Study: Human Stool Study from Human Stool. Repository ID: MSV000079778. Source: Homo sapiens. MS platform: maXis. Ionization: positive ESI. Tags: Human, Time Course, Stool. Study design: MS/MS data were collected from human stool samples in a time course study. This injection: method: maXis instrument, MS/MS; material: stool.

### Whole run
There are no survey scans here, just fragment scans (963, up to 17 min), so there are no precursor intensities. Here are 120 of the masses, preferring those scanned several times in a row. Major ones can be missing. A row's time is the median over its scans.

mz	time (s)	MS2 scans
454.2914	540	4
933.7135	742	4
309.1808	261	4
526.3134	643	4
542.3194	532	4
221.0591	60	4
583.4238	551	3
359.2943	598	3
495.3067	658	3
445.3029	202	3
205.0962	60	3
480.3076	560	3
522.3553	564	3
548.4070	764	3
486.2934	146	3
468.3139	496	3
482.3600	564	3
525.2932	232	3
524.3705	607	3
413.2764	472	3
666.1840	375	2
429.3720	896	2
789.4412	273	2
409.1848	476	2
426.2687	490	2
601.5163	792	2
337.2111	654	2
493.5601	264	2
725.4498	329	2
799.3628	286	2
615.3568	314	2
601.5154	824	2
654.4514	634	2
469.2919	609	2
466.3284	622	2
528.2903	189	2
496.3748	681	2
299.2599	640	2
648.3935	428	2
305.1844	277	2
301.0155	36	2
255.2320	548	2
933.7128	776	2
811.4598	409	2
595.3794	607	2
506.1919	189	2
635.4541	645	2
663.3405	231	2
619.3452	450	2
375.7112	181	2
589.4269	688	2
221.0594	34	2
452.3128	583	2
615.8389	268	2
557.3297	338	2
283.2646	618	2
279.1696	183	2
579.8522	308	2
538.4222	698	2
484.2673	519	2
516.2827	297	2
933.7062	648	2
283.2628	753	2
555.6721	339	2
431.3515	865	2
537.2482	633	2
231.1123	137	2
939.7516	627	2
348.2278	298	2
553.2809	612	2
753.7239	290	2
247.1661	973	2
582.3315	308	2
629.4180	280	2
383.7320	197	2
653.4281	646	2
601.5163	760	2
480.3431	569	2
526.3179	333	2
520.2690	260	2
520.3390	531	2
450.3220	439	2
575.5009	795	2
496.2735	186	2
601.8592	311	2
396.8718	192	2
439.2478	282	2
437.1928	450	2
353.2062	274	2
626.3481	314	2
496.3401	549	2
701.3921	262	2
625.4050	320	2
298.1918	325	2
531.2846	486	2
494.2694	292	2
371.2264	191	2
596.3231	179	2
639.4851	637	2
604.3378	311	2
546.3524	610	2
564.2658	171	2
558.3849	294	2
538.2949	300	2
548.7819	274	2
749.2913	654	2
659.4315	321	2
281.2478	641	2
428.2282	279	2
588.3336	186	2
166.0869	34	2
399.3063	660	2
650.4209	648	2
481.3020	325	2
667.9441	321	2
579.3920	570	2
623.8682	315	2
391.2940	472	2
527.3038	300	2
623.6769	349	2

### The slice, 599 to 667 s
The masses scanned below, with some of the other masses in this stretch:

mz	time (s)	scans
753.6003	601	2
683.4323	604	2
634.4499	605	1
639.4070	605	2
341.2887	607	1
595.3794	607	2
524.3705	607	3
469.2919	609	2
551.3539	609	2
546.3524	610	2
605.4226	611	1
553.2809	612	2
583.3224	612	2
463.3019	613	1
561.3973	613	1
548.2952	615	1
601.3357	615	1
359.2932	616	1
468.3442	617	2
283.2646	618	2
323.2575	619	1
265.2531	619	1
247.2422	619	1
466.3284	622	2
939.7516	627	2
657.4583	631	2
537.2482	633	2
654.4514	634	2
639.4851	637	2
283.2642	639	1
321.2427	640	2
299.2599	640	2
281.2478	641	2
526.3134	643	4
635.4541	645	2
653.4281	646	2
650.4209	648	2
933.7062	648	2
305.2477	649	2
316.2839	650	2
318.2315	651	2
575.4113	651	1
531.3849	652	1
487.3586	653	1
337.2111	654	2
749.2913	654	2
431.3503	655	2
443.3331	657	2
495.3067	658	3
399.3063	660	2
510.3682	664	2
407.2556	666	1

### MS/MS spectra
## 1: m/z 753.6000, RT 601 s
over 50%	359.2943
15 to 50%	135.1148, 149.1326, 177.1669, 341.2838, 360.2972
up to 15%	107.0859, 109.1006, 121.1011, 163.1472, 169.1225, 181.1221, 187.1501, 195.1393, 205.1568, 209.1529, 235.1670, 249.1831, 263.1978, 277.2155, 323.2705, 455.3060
Composition C48H81O6+; not identified further. Likely class: Steroids and steroid derivatives.
Assigned peaks:
  107.0859: C8H11+
  109.1006: C8H13+
  121.1011: C9H13+
  149.1326: C11H17+
  163.1472: C12H19+
  169.1225: C10H17O2+
  181.1221: C11H17O2+
  187.1501: C14H19+
  195.1393: C12H19O2+
  209.1529: C13H21O2+
  249.1831: C16H25O2+
  277.2155: C18H29O2+
  341.2838: C24H37O+
  359.2943: C24H39O2+

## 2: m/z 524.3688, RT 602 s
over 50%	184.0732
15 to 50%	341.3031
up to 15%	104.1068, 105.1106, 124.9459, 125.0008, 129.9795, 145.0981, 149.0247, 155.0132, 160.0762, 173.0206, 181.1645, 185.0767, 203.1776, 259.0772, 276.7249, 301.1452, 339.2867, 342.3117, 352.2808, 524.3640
LPC 18:0, C26H54NO7P, [M+H]+; lysophosphatidylcholine by its class-specific fragments.
Assigned peaks:
  104.1068: C5H14NO+
  125.0008: C2H6O4P+
  173.0206: C3H10O6P+
  184.0732: C5H15NO4P+
  301.1452: C11H26O7P+
  339.2867: C21H39O3+
  341.3031: C21H41O3+

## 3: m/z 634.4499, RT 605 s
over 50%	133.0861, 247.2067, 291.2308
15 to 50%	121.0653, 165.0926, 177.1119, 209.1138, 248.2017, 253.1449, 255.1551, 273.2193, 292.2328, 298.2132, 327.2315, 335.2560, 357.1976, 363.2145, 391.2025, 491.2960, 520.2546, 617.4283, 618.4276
Composition C33H64NO10+; not identified further.
Assigned peaks:
  121.0653: C8H9O+
  133.0861: C6H13O3+
  165.0926: C10H13O2+
  177.1119: C8H17O4+
  247.2067: C17H27O+
  248.2017: C16H26NO+
  253.1449: C14H21O4+
  273.2193: C19H29O+
  291.2308: C19H31O2+
  327.2315: C22H31O2+
  335.2560: C21H35O3+
  617.4283: C33H61O10+
  618.4276: C32H60NO10+

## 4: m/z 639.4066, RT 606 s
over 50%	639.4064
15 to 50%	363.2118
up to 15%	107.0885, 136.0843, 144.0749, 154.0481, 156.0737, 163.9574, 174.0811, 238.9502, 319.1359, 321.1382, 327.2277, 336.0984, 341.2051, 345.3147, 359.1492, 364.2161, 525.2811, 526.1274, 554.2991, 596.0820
Tentatively Nonoxynol-9, CCCCCCCCCc1ccc(OCCOCCOCCOCCOCCOCCOCCOCCOCCO)cc1 (C33H60O10, [M+Na]+). Another ion of the same compound would help confirm this.
Assigned peaks:
  321.1382: C17H21O6+
  327.2277: C20H32NaO2+
  363.2118: C19H32NaO5+
  639.4064: C33H60NaO10+ precursor

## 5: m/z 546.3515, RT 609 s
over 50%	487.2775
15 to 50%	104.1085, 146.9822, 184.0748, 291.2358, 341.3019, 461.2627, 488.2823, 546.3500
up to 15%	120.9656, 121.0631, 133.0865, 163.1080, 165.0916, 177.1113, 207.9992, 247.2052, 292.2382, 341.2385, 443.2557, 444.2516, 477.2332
Appears at about the same time as scan 2, and together they fit one molecule, C26H54NO7P, as [M+H]+ there and [M+Na]+ here. A weak lead: LPC 18:0 or its isomer PC O-18:0, C26H54NO7P, [M+Na]+.
Assigned peaks:
  104.1085: C5H14NO+
  121.0631: C6H10NaO+
  146.9822: C2H5NaO4P+
  163.1080: C9H16NaO+
  165.0916: C10H13O2+
  291.2358: C19H31O2+
  443.2557: C21H41NaO6P+
  444.2516: C20H40NNaO6P+
  461.2627: C21H43NaO7P+
  487.2775: C23H45NaO7P+
  546.3500: C26H54NNaO7P+ precursor

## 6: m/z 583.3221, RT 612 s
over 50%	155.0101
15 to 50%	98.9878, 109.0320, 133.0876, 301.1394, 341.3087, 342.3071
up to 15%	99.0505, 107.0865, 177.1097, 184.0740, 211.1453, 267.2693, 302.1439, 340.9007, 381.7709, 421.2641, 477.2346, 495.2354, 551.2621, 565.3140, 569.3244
A weak lead: LPI 18:0, C27H53O12P, [M+H-H2O]+. Another ion of the same compound would help confirm this.
Assigned peaks:
  107.0865: C8H11+
  133.0876: C6H13O3+
  155.0101: C3H8O5P+
  211.1453: C9H24O3P+
  267.2693: C18H35O+
  341.3087: C21H41O3+
  421.2641: C24H37O6+
  495.2354: C22H40O10P+
  565.3140: C27H50O10P+

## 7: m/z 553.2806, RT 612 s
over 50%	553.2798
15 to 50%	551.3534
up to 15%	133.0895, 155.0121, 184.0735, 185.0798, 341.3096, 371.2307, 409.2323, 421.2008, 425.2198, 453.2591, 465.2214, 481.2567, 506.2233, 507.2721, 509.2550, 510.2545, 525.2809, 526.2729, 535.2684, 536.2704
Neutral losses: H2O to 535.2684, HCN to 526.2729.

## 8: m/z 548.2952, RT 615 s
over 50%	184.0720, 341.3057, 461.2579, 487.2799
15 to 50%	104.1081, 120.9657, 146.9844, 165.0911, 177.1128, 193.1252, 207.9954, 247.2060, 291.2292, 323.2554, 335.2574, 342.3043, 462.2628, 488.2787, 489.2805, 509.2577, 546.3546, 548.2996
Probably LPS 18:0, C24H48NO9P, as [M+Na]+. Another ion of the same compound would help confirm this.
Assigned peaks:
  104.1081: C5H14NO+
  146.9844: C4H4O4P+
  177.1128: C8H17O4+
  193.1252: C12H17O2+
  291.2292: C17H32NaO2+
  341.3057: C21H41O3+
  342.3043: C20H40NO3+
  487.2799: C23H45NaO7P+
  548.2996: C24H48NNaO9P+ precursor

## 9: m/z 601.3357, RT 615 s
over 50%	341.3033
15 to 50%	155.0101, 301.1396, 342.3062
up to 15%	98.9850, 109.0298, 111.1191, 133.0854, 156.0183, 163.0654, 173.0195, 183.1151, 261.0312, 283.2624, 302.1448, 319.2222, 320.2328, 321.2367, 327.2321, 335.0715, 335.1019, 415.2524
Probably LPI 18:0, C27H53O12P, as [M+H]+.
Assigned peaks:
  98.9850: H4O4P+
  133.0854: C6H13O3+
  155.0101: C3H8O5P+
  335.0715: C9H20O11P+
  341.3033: C21H41O3+

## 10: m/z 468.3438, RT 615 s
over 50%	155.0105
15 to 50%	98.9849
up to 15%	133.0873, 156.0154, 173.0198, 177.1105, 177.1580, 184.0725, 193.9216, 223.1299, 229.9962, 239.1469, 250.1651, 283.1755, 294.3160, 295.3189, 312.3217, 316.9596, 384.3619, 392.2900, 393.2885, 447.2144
Ion formula probably C23H51NO6P+.
Assigned peaks:
  98.9849: H4O4P+
  155.0105: C3H8O5P+
  173.0198: C3H10O6P+
  184.0725: C5H15NO4P+
  294.3160: C20H40N+
  392.2900: C20H43NO4P+

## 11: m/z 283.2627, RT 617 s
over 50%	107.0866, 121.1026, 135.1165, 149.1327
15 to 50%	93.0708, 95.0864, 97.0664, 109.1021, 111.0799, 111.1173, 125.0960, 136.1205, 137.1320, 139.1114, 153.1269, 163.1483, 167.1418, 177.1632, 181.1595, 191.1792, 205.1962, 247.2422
Composition C18H35O2+; not identified further.
Assigned peaks:
  93.0708: C7H9+
  95.0864: C7H11+
  97.0664: C6H9O+
  107.0866: C8H11+
  109.1021: C8H13+
  111.0799: C7H11O+
  111.1173: C8H15+
  121.1026: C9H13+
  125.0960: C8H13O+
  135.1165: C10H15+
  137.1320: C10H17+
  139.1114: C9H15O+
  149.1327: C11H17+
  153.1269: C10H17O+
  167.1418: C11H19O+
  181.1595: C12H21O+
  205.1962: C15H25+
  247.2422: C18H31+

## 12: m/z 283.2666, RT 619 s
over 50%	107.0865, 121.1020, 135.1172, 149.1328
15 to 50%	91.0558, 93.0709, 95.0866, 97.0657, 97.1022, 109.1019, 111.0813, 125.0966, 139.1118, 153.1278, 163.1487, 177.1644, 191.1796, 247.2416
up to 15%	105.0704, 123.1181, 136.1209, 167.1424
Composition C18H35O2+; not identified further. Another ion of the same compound would help confirm this.
Assigned peaks:
  91.0558: C7H7+
  93.0709: C7H9+
  95.0866: C7H11+
  97.0657: C6H9O+
  97.1022: C7H13+
  105.0704: C8H9+
  107.0865: C8H11+
  109.1019: C8H13+
  111.0813: C7H11O+
  121.1020: C9H13+
  123.1181: C9H15+
  125.0966: C8H13O+
  135.1172: C10H15+
  139.1118: C9H15O+
  149.1328: C11H17+
  153.1278: C10H17O+
  167.1424: C11H19O+
  247.2416: C18H31+

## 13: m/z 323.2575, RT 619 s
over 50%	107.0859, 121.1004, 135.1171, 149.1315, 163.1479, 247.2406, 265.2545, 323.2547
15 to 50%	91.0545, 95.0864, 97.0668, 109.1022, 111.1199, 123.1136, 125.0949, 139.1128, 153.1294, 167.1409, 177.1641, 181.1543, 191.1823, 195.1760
Ion formula probably C18H36NaO3+.
Possible structures for C18H36O3 [M+Na]+ (probability):
  18-hydroxyoctadecanoic acid, O=C(O)CCCCCCCCCCCCCCCCCO: 0.24
  10(S)-Hydroxyoctadecanoic acid, CCCCCCCCC(O)CCCCCCCCC(=O)O: 0.11
  9-hydroxy-octadecanoate, CCCCCCCCCC(O)CCCCCCCC(=O)O: 0.04
  11-Hydroxystearic acid, CCCCCCCC(O)CCCCCCCCCC(=O)O: 0.04
  other: 0.57
Assigned peaks:
  91.0545: C7H7+
  95.0864: C7H11+
  97.0668: C6H9O+
  107.0859: C8H11+
  109.1022: C8H13+
  135.1171: C10H15+
  139.1128: C9H15O+
  153.1294: C10H17O+
  167.1409: C9H20NaO+
  195.1760: C13H23O+
  265.2545: C18H33O+
  323.2547: C18H36NaO3+ precursor

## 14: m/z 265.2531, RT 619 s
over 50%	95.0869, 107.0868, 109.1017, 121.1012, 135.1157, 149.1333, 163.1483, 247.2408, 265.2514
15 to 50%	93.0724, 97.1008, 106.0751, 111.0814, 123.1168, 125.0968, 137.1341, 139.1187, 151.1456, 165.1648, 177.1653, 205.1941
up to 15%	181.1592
Composition C18H33O+; not identified further.
Assigned peaks:
  95.0869: C7H11+
  97.1008: C7H13+
  107.0868: C8H11+
  109.1017: C8H13+
  111.0814: C7H11O+
  121.1012: C9H13+
  123.1168: C9H15+
  125.0968: C8H13O+
  135.1157: C10H15+
  137.1341: C10H17+
  149.1333: C11H17+
  163.1483: C12H19+
  165.1648: C12H21+
  177.1653: C13H21+
  181.1592: C12H21O+
  205.1941: C15H25+
  247.2408: C18H31+
  265.2514: C18H33O+ precursor

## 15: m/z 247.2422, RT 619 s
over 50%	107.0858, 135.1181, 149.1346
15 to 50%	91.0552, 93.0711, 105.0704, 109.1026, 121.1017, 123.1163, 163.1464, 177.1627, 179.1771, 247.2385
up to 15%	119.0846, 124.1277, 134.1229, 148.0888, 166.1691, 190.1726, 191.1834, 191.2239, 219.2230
Composition C18H31+; not identified further.
Assigned peaks:
  91.0552: C7H7+
  93.0711: C7H9+
  105.0704: C8H9+
  107.0858: C8H11+
  109.1026: C8H13+
  119.0846: C9H11+
  121.1017: C9H13+
  123.1163: C9H15+
  135.1181: C10H15+
  149.1346: C11H17+
  177.1627: C13H21+

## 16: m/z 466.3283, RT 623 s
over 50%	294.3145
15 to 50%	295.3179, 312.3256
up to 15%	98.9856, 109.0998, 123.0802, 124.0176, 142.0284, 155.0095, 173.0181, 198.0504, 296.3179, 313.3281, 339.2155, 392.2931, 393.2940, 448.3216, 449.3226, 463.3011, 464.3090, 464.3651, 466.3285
Ion C23H49NO6P+, likely [M+H]+ of C23H48NO6P; structure open. Likely class: Glycerophospholipids.
Possible structures for C23H48NO6P [M+H]+ (probability):
  CCCCCCCCC=CCCCCCCCCNCCOP(=O)(O)OCC(O)CO (in silico): 0.09
  other: 0.91
Assigned peaks:
  98.9856: H4O4P+
  155.0095: C3H8O5P+
  294.3145: C20H40N+
  312.3256: C20H42NO+
  392.2931: C20H43NO4P+
  448.3216: C23H47NO5P+
  466.3285: C23H49NO6P+ precursor

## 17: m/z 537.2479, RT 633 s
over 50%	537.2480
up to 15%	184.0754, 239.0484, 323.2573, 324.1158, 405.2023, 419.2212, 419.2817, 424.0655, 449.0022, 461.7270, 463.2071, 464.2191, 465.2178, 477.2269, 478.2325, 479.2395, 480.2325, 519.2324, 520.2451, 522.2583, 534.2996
Ion C32H33N4O4+, likely [M+H]+ of C32H32N4O4; structure open. Likely class: Tetrapyrroles and derivatives. This scan alone may not settle the call.
Possible structures for C32H32N4O4 [M+H]+ (probability):
  CCC1=C(C)C2=CC3=NC(=CC4=NC(=CC5=NC(=CC1=N2)C(C)=C5)C(C)=C4CCC(=O)O)C(CCC(=O)O)=C3C: 0.11
  CCC1=C(C)C2=NC1=CC1=NC(=CC3=NC(=CC4=NC(=C2)C(C)=C4C(=O)O)C(CCC(=O)O)=C3C)C(C)=C1CC: 0.03
  CC1=C(C)C2=NC1=CC1=NC(=CC3=NC(=CC4=NC(=C2)C(C)=C4C)C(C)=C3CCC(=O)O)C(CCC(=O)O)=C1C (in silico): 0.03
  other: 0.83
Assigned peaks:
  184.0754: C12H10NO+
  324.1158: C21H14N3O+
  405.2023: C28H25N2O+
  463.2071: C30H27N2O3+
  464.2191: C31H30NO3+
  465.2178: C30H29N2O3+
  477.2269: C30H29N4O2+
  479.2395: C31H31N2O3+
  480.2325: C30H30N3O3+
  537.2480: C32H33N4O4+ precursor

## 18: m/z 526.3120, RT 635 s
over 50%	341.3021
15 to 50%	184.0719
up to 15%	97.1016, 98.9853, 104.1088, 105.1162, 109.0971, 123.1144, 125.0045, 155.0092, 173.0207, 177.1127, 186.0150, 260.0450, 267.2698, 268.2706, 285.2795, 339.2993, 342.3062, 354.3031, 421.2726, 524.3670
Composition C24H49NO9P+; not identified further.

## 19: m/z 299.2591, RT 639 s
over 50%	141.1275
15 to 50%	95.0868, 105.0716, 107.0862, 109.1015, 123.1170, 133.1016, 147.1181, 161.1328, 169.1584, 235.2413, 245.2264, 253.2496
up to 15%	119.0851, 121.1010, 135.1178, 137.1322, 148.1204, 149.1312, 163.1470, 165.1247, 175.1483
Tentatively 10-Oxooctadecanoic acid, CCCCCCCCC(=O)CCCCCCCCC(=O)O (C18H34O3, [M+H]+). This scan alone may not settle the call.
Possible structures for C18H34O3 [M+H]+ (probability):
  10-Oxooctadecanoic acid, CCCCCCCCC(=O)CCCCCCCCC(=O)O: 0.57
  FA 18:1+1O, CCCCCCCCC1OC1CCCCCCCC(=O)O: 0.03
  other: 0.40
Assigned peaks:
  95.0868: C7H11+
  105.0716: C8H9+
  107.0862: C8H11+
  109.1015: C8H13+
  119.0851: C9H11+
  121.1010: C9H13+
  123.1170: C9H15+
  133.1016: C10H13+
  135.1178: C10H15+
  137.1322: C10H17+
  141.1275: C9H17O+
  147.1181: C11H15+
  149.1312: C11H17+
  161.1328: C12H17+
  163.1470: C12H19+
  169.1584: C11H21O+
  235.2413: C17H31+
  245.2264: C18H29+

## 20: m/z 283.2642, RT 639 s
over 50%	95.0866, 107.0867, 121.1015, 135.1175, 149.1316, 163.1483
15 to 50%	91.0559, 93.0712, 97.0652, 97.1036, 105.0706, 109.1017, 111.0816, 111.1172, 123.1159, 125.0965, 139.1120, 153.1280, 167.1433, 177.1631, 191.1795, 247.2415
C18H34O2, [M+H]+: FA 18:1 or an isomer (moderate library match). Class: fatty acid.
Assigned peaks:
  91.0559: C7H7+
  95.0866: C7H11+
  97.0652: C6H9O+
  107.0867: C8H11+
  109.1017: C8H13+
  111.0816: C7H11O+
  111.1172: C8H15+
  121.1015: C9H13+
  123.1159: C9H15+
  125.0965: C8H13O+
  135.1175: C10H15+
  139.1120: C9H15O+
  149.1316: C11H17+
  153.1280: C10H17O+
  167.1433: C11H19O+
  247.2415: C18H31+

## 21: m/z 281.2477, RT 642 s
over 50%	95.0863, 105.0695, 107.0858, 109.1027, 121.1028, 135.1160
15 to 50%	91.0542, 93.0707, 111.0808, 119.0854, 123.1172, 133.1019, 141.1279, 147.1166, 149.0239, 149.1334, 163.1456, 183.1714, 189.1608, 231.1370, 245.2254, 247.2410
Comes out with scan 19, and the two masses fit one molecule, C18H34O3, as [M+H]+ there and [M+H-H2O]+ here. So this ion is probably C18H33O2+.
Assigned peaks:
  91.0542: C7H7+
  93.0707: C7H9+
  95.0863: C7H11+
  105.0695: C8H9+
  107.0858: C8H11+
  109.1027: C8H13+
  111.0808: C7H11O+
  119.0854: C9H11+
  121.1028: C9H13+
  123.1172: C9H15+
  133.1019: C10H13+
  135.1160: C10H15+
  141.1279: C9H17O+
  147.1166: C11H15+
  149.1334: C11H17+
  245.2254: C18H29+

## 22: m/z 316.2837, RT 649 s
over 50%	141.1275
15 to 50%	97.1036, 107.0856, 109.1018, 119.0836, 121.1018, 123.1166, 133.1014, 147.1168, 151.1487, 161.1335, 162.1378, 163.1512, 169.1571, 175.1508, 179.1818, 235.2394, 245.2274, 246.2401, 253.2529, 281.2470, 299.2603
Ion C18H38NO3+, likely [M+NH4]+ of C18H34O3; structure open. Likely class: Fatty Acyls.
Possible structures for C18H34O3 [M+NH4]+ (probability):
  10-Oxooctadecanoic acid, CCCCCCCCC(=O)CCCCCCCCC(=O)O: 0.48
  9-Oxooctadecanoic acid, CCCCCCCCCC(=O)CCCCCCCC(=O)O: 0.03
  other: 0.49
Assigned peaks:
  107.0856: C8H11+
  109.1018: C8H13+
  121.1018: C9H13+
  123.1166: C9H15+
  133.1014: C10H13+
  141.1275: C9H17O+
  147.1168: C11H15+
  151.1487: C11H19+
  161.1335: C12H17+
  245.2274: C18H29+
  253.2529: C17H33O+
  281.2470: C18H33O2+
  299.2603: C18H35O3+

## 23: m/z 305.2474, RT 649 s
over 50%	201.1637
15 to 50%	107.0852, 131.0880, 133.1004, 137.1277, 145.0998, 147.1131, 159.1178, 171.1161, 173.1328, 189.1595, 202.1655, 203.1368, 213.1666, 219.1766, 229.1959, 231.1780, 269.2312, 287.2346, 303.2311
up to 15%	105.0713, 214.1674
Composition C20H33O2+; not identified further.
Assigned peaks:
  105.0713: C8H9+
  107.0852: C8H11+
  133.1004: C10H13+
  145.0998: C11H13+
  159.1178: C12H15+
  173.1328: C13H17+
  201.1637: C15H21+
  219.1766: C15H23O+
  229.1959: C17H25+
  287.2346: C20H31O+

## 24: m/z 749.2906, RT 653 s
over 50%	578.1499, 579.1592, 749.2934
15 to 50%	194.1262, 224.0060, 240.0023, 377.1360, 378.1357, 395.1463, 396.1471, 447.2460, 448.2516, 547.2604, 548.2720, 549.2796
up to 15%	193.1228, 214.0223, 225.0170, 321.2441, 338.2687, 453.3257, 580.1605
Tentatively CC(=CCOc1c2c(cc3occc13)OC1(C=C2)OC(CCC(C)=CCOc2c3ccoc3cc3oc(=O)ccc23)C(C)(C)O1)CCC(O)C(C)(C)O or a related isomer (C42H46O11, [M+Na]+). Likely class: Coumarins and derivatives.
Possible structures for C42H46O11 [M+Na]+ (probability):
  CC(=CCOc1c2c(cc3occc13)OC1(C=C2)OC(CCC(C)=CCOc2c3ccoc3cc3oc(=O)ccc23)C(C)(C)O1)CCC(O)C(C)(C)O: 0.37
  Paradisin A, CC(=CCOc1c2ccoc2cc2oc(=O)ccc12)CCC(OC(C)(C)C(O)CCC(C)=CCOc1c2ccoc2cc2oc(=O)ccc12)C(C)(C)O: 0.19
  CC(=CCOc1c2c(cc3ccoc13)OC1(C=C2)OC(CCC(C)=CCOc2c3ccoc3cc3oc(=O)ccc23)C(C)(C)O1)CCC(O)C(C)(C)O: 0.04
  other: 0.40
Assigned peaks:
  579.1592: C32H28NaO9+
  749.2934: C42H46NaO11+ precursor

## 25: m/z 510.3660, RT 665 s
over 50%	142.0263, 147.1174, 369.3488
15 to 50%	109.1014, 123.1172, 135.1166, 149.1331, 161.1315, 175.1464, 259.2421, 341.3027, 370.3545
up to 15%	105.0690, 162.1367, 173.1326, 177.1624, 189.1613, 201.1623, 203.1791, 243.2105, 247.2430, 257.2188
Level 3: C29H52NO4P | [M+H]+ | CC(C)CCCC(C)C1CCC2C3CC=C4CC(OP(=O)(O)OCCN)CCC4(C)C3CCC12C or isomer.
Assigned peaks:
  105.0690: C8H9+
  109.1014: C8H13+
  123.1172: C9H15+
  135.1166: C10H15+
  142.0263: C2H9NO4P+
  147.1174: C11H15+
  149.1331: C11H17+
  161.1315: C12H17+
  173.1326: C13H17+
  201.1623: C15H21+
  203.1791: C15H23+
  243.2105: C18H27+
  247.2430: C18H31+
  259.2421: C19H31+
  369.3488: C27H45+

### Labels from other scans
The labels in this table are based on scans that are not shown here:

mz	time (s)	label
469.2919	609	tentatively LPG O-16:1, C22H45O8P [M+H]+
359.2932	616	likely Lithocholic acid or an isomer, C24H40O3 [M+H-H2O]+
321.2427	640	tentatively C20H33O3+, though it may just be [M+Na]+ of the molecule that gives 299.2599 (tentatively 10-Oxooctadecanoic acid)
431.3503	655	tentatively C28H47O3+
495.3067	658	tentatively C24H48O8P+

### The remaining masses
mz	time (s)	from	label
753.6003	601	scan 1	C48H81O6+
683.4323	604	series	probably a PEG-type polymer or detergent, in a series with steps of C2H4O
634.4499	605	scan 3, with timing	probably [M+NH4]+ of the molecule that gives 639.4070 (tentatively Nonoxynol-9), usually a lab contaminant
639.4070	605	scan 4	tentatively Nonoxynol-9, C33H60O10 [M+Na]+, usually a lab contaminant
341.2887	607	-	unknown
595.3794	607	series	probably a PEG-type polymer or detergent, in a series with steps of C2H4O
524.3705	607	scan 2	LPC 18:0, C26H54NO7P [M+H]+
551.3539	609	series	probably a PEG-type polymer or detergent, in a series with steps of C2H4O
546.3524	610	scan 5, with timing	probably [M+Na]+ of the molecule that gives 524.3705 (LPC 18:0)
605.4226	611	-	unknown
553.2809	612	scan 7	unknown
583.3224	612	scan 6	tentatively LPI 18:0, C27H53O12P [M+H-H2O]+
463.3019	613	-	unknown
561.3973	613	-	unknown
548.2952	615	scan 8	likely LPS 18:0, C24H48NO9P [M+Na]+
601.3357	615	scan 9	likely LPI 18:0, C27H53O12P [M+H]+
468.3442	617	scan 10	tentatively C23H51NO6P+
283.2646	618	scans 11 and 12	C18H35O2+
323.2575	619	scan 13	tentatively C18H36NaO3+
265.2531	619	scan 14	C18H33O+
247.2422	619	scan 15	C18H31+
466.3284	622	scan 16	probably C23H48NO6P [M+H]+
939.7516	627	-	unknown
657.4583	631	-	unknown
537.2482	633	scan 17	probably C32H32N4O4 [M+H]+
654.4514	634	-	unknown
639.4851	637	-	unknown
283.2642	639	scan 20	tentatively FA 18:1 or an isomer, C18H34O2 [M+H]+
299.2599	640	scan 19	tentatively 10-Oxooctadecanoic acid, C18H34O3 [M+H]+
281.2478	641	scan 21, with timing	probably [M+H-H2O]+ of the molecule that gives 299.2599 (tentatively 10-Oxooctadecanoic acid)
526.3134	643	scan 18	probably C24H49NO9P+
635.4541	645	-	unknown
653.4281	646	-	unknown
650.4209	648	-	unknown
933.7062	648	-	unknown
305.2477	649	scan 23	C20H33O2+
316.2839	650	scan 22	probably C18H34O3 [M+NH4]+
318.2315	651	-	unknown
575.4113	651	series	probably a PEG-type polymer or detergent, in a series with steps of C2H4O
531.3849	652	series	probably a PEG-type polymer or detergent, in a series with steps of C2H4O
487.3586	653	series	probably a PEG-type polymer or detergent, in a series with steps of C2H4O
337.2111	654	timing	probably [M+K]+ of the molecule that gives 316.2839 (C18H34O3)
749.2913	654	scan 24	tentatively CC(=CCOc1c2c(cc3occc13)OC1(C=C2)OC(CCC(C)=CCOc2c3ccoc3cc3oc(=O)ccc23)C(C)(C)O1)CCC(O)C(C)(C)O or an isomer, C42H46O11 [M+Na]+
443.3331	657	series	probably a PEG-type polymer or detergent, in a series with steps of C2H4O
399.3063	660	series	probably a PEG-type polymer or detergent, in a series with steps of C2H4O
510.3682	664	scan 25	tentatively CC(C)CCCC(C)C1CCC2C3CC=C4CC(OP(=O)(O)OCCN)CCC4(C)C3CCC12C or an isomer, C29H52NO4P [M+H]+
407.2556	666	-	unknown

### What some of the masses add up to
- At 605 s, 2 masses probably come from one molecule, tentatively Nonoxynol-9 (C33H60O10), usually a lab contaminant: 639.4070 [M+Na]+ and 634.4499 [M+NH4]+.
- At 607 s, 2 masses probably come from one molecule, LPC 18:0 (C26H54NO7P): 524.3705 [M+H]+ and 546.3524 [M+Na]+.
- At 640 s, 2 masses probably come from one molecule, tentatively 10-Oxooctadecanoic acid (C18H34O3): 299.2599 [M+H]+ and 281.2478 [M+H-H2O]+.
- At 650 s, 2 masses probably come from one molecule, C18H34O3: 316.2839 [M+NH4]+ and 337.2111 [M+K]+.